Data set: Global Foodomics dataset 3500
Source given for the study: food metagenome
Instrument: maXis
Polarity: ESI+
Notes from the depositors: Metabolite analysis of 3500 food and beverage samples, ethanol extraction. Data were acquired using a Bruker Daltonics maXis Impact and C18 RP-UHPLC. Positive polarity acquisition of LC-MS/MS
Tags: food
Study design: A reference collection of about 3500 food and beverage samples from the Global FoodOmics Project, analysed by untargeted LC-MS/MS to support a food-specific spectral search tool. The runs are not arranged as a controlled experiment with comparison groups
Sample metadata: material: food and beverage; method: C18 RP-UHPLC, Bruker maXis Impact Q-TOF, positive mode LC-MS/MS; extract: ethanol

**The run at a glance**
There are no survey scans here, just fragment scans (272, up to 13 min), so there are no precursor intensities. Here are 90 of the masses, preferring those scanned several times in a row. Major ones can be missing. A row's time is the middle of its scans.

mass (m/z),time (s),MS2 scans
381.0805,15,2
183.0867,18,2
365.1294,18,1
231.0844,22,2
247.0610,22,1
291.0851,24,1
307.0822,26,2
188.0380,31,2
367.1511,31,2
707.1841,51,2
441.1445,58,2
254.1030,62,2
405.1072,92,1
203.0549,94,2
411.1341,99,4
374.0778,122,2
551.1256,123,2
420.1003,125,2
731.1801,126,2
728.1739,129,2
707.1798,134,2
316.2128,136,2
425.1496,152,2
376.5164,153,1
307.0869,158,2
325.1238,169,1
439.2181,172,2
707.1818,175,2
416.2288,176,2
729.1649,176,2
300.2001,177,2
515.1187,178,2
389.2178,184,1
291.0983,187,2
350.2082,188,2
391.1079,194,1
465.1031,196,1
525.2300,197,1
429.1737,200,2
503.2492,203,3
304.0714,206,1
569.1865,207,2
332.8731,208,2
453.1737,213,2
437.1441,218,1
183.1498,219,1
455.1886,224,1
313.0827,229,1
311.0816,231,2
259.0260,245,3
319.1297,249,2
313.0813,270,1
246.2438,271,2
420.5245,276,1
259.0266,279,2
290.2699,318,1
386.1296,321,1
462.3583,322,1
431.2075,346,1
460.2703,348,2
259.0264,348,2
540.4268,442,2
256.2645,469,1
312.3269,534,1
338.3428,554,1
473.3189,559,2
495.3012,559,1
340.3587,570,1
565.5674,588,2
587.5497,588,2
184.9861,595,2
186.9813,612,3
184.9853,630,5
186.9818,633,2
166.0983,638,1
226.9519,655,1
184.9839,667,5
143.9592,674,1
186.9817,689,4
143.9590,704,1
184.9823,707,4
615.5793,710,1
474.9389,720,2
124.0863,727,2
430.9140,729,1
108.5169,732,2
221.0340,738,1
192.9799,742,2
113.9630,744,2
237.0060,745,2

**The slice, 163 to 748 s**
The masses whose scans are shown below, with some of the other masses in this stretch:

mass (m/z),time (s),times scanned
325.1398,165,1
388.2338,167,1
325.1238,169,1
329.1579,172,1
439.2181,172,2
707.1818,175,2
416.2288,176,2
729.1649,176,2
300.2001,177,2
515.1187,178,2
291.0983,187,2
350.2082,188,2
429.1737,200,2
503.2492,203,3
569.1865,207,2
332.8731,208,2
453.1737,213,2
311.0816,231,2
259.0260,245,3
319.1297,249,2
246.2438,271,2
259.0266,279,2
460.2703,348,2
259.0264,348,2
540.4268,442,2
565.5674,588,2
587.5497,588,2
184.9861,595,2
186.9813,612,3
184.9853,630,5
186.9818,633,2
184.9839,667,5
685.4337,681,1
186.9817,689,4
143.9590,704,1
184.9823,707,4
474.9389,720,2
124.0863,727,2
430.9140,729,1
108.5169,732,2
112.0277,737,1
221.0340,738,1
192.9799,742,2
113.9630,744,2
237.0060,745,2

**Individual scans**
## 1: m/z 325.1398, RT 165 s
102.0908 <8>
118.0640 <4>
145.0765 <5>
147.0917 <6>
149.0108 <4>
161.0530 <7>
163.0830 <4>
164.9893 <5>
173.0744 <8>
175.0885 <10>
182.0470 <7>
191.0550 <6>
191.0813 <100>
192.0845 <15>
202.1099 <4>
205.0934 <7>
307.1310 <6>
Likely Quinoxalinedione + 2Methyl +, Cc1cc2[nH]c(=O)c(=O)n(CC(O)C(O)C(O)CO)c2cc1C (C15H20N2O6, [M+H]+). (p = 0.76). Likely class: Diazanaphthalenes.
Structure candidates for C15H20N2O6 [M+H]+, most likely first: Quinoxalinedione + 2Methyl +, Cc1cc2[nH]c(=O)c(=O)n(CC(O)C(O)C(O)CO)c2cc1C, p=0.76 | Cc1cc2[nH]c(=O)c(=O)[nH]c2c(CC(O)C(O)C(O)CO)c1C, p=0.05 | none of these, p=0.19
Peak formulas, by exact mass: 191.0813 = C10H11N2O2+ (piece *n1c(=O)c(=O)[nH]c2cc(C)c(C)cc21) | 191.0550 = C7H11O6+ | 147.0917 = C9H11N2+ | 145.0765 = C9H9N2+ | 102.0908 = C5H12NO+

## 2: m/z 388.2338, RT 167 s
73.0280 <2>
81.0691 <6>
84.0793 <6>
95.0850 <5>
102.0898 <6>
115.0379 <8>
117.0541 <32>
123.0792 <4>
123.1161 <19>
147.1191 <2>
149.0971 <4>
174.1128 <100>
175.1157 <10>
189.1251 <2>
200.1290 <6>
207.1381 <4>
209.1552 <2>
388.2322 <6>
Low-mass fragments fit 123.1161 C9H15+, 117.0541 C5H9O3+, 95.0850 C7H11+.

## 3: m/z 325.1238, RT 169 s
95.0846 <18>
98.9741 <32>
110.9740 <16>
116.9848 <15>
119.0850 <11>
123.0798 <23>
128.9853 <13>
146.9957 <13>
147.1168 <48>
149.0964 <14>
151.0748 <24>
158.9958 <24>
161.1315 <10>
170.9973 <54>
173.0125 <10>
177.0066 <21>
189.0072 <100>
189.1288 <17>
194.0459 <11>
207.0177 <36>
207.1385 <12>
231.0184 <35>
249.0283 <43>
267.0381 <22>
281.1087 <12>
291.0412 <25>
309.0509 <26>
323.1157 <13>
Likely metal adduct ion. (p = 0.55)

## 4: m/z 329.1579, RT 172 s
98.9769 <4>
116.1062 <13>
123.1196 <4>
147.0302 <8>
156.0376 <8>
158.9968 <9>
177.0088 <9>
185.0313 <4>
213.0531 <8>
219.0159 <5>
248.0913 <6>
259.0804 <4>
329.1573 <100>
Ion formula C14H26NaO7+; adduct and structure open. This ion alone may not settle the call.

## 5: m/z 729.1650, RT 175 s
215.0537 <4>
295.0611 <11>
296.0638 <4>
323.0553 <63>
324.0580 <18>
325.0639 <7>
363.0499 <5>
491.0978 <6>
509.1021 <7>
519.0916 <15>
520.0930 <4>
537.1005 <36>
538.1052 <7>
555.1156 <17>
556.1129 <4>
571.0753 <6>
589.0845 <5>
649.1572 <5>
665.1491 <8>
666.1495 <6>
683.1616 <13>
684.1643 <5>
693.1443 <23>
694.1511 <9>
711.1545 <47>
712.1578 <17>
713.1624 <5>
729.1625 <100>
Ion formula probably C32H34NaO18+. (p = 0.59).
Structure candidates for C32H34O18 [M+Na]+, most likely first: O=C(OC1CC(O)(C(=O)O)CC(O)C1O)C1=Cc2cc(O)c(O)cc2C(c2ccc(O)c(O)c2)C1C(=O)OC1CC(O)(C(=O)O)CC(O)C1O, p=0.14 | O=C(C=Cc1cc(O)c2c(c1)C(C(=O)OC1CC(O)(C(=O)O)CC(O)C1O)C(c1ccc(O)c(O)c1)O2)OC1CC(O)(C(=O)O)CC(O)C1O, p=0.07 | O=C(C=Cc1cc(O)c2c(c1)C(c1ccc(O)c(O)c1)C(C(=O)OC1CC(O)(C(=O)O)CC(O)C1O)O2)OC1CC(O)(C(=O)O)CC(O)C1O, p=0.05 | O=C(C=Cc1cc(O)c(O)c(-c2cc(C=CC(=O)OC3CC(O)(C(=O)O)CC(O)C3O)cc(O)c2O)c1)OC1CC(O)(C(=O)O)CC(O)C1O, p=0.04 | O=C(C=Cc1ccc(O)c2c1C(C(=O)OC1CC(O)(C(=O)O)CC(O)C1O)C(c1ccc(O)c(O)c1)O2)OC1CC(O)(C(=O)O)CC(O)C1O, p=0.03 | none of these, p=0.67
Peak formulas, by exact mass: 729.1625 = precursor | 711.1545 = C32H32NaO17+ (loss of H2O) | 683.1616 = C31H32NaO16+ (loss of CH2O2) | 665.1491 = C31H30NaO15+ (loss of CH2O2 + H2O) | 589.0845 = C26H21O16+ | 509.1021 = C24H22NaO11+ | 323.0553 = C18H11O6+

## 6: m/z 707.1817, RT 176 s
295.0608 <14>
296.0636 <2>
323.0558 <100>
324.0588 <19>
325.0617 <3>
Ion formula probably C32H35O18+. (p = 0.80).
Peak formulas, by exact mass: 323.0558 = C18H11O6+ | 295.0608 = C17H11O5+

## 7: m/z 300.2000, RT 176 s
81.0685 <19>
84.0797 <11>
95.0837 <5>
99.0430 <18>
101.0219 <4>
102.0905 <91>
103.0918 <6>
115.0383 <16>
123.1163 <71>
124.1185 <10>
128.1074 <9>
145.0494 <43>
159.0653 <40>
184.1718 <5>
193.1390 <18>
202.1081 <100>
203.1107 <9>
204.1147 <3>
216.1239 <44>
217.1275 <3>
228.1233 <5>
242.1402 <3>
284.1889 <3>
Reads as magnesium adduct ion (MgC12H31NO4Na+). (p = 0.56)

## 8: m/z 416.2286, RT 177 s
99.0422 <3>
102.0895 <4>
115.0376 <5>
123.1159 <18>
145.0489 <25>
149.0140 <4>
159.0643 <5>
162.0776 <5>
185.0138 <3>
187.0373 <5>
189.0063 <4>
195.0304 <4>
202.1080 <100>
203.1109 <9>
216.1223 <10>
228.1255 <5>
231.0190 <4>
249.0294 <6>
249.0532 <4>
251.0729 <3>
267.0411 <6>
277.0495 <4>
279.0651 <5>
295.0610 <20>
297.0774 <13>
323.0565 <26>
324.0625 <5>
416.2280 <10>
Likely formula C20H33NO8 ([M+H]+, ion C20H34NO8+). This scan alone may not settle the call. (p = 0.89).
Peak formulas, by exact mass: 416.2280 = precursor | 216.1223 = C10H18NO4+ | 202.1080 = C9H16NO4+ | 187.0373 = C11H7O3+ | 159.0643 = C7H11O4+ | 145.0489 = C6H9O4+ | 123.1159 = C9H15+ | 115.0376 = C5H7O3+

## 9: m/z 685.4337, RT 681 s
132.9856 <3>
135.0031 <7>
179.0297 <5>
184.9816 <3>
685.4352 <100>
Ion formula probably C42H63NaO4P+. This ion alone may not settle the call.

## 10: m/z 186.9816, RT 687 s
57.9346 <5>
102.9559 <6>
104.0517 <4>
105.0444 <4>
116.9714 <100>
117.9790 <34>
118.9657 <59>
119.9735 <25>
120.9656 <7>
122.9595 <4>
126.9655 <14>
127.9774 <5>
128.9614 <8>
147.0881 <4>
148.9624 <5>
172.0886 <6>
Likely inorganic or metal-containing ion. (p = 0.80)

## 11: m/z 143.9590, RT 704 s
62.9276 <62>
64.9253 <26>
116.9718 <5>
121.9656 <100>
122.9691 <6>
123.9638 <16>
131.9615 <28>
Likely inorganic or metal-containing ion. (p = 0.80)

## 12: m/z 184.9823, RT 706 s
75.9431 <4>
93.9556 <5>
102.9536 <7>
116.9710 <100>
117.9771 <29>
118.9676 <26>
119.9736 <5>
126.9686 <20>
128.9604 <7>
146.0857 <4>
Likely inorganic or metal-containing ion. (p = 0.80)

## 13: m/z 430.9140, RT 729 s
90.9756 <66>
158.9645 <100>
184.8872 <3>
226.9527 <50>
Likely salt cluster ion. (p = 0.80)

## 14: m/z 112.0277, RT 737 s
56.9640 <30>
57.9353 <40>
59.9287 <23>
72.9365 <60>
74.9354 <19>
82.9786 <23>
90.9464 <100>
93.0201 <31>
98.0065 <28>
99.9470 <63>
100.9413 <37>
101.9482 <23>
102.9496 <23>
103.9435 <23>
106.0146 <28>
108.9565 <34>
Likely inorganic or metal-containing ion. This scan alone may not settle the call. (p = 0.77)

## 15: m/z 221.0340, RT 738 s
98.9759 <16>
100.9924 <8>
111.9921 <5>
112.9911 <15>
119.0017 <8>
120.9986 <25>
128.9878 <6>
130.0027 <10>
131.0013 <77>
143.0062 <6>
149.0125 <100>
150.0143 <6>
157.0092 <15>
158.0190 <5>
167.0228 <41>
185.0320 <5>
Reads as calcium adduct ion (CaC6H13O6+). (p = 0.74)

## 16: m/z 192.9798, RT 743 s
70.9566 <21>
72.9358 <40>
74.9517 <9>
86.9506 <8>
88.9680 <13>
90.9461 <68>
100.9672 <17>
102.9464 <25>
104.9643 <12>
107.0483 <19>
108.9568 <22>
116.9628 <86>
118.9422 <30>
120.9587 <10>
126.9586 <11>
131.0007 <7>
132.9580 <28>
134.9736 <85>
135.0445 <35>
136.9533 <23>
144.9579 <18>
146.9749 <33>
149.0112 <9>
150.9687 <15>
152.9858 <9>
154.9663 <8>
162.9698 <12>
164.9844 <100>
Likely inorganic or metal-containing ion. (p = 0.80)

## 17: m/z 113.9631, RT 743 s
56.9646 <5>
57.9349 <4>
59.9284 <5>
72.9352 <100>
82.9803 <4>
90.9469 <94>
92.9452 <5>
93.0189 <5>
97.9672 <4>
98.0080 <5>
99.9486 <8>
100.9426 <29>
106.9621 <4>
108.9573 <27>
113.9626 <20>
Likely inorganic or metal-containing ion. (p = 0.80)

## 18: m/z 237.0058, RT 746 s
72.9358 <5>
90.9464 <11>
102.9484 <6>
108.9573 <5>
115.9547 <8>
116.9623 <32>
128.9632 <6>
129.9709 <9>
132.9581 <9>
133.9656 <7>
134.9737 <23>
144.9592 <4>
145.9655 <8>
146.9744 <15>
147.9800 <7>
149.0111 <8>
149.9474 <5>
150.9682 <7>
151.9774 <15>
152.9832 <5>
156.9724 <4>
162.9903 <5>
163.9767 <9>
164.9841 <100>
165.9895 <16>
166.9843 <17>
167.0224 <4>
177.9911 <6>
Likely inorganic or metal-containing ion. (p = 0.80)

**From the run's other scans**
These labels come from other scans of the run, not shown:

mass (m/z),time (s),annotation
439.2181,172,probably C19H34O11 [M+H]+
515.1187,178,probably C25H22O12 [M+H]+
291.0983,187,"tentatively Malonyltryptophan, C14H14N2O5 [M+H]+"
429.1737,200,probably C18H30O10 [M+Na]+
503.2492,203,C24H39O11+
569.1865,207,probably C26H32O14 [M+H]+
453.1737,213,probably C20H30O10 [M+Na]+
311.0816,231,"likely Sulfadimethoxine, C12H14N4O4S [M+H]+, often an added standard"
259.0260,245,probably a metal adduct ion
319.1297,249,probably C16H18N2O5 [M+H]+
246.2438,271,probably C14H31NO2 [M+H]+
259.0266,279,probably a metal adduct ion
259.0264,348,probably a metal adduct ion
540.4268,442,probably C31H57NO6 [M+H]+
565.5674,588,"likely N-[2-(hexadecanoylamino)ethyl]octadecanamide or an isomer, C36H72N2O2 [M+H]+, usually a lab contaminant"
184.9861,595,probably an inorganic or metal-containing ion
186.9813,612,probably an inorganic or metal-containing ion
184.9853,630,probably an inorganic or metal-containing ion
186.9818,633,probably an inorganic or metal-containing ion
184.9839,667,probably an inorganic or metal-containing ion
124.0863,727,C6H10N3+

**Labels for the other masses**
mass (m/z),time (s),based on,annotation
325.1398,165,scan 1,"likely Quinoxalinedione + 2Methyl +, C15H20N2O6 [M+H]+"
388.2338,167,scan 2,no label
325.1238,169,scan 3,probably a metal adduct ion
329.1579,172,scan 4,probably C14H26NaO7+
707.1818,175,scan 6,tentatively C32H35O18+
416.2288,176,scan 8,probably C20H33NO8 [M+H]+
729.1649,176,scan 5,tentatively C32H34NaO18+
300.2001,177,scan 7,probably a magnesium adduct ion
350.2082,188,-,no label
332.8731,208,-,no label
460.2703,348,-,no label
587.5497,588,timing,"probably [M+Na]+ of the molecule that gives 565.5674 (likely N-[2-(hexadecanoylamino)ethyl]octadecanamide or an isomer), usually a lab contaminant"
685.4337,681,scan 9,tentatively C42H63NaO4P+
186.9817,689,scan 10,probably an inorganic or metal-containing ion
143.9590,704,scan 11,probably an inorganic or metal-containing ion
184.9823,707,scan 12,probably an inorganic or metal-containing ion
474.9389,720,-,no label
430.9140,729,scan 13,probably a salt cluster ion
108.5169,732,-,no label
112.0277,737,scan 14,probably an inorganic or metal-containing ion
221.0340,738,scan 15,probably a calcium adduct ion
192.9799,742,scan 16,probably an inorganic or metal-containing ion
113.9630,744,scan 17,probably an inorganic or metal-containing ion
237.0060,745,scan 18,probably an inorganic or metal-containing ion

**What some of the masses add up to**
- At 588 s, 2 masses probably come from one molecule, likely N-[2-(hexadecanoylamino)ethyl]octadecanamide or an isomer (C36H72N2O2), usually a lab contaminant: 565.5674 [M+H]+ and 587.5497 [M+Na]+.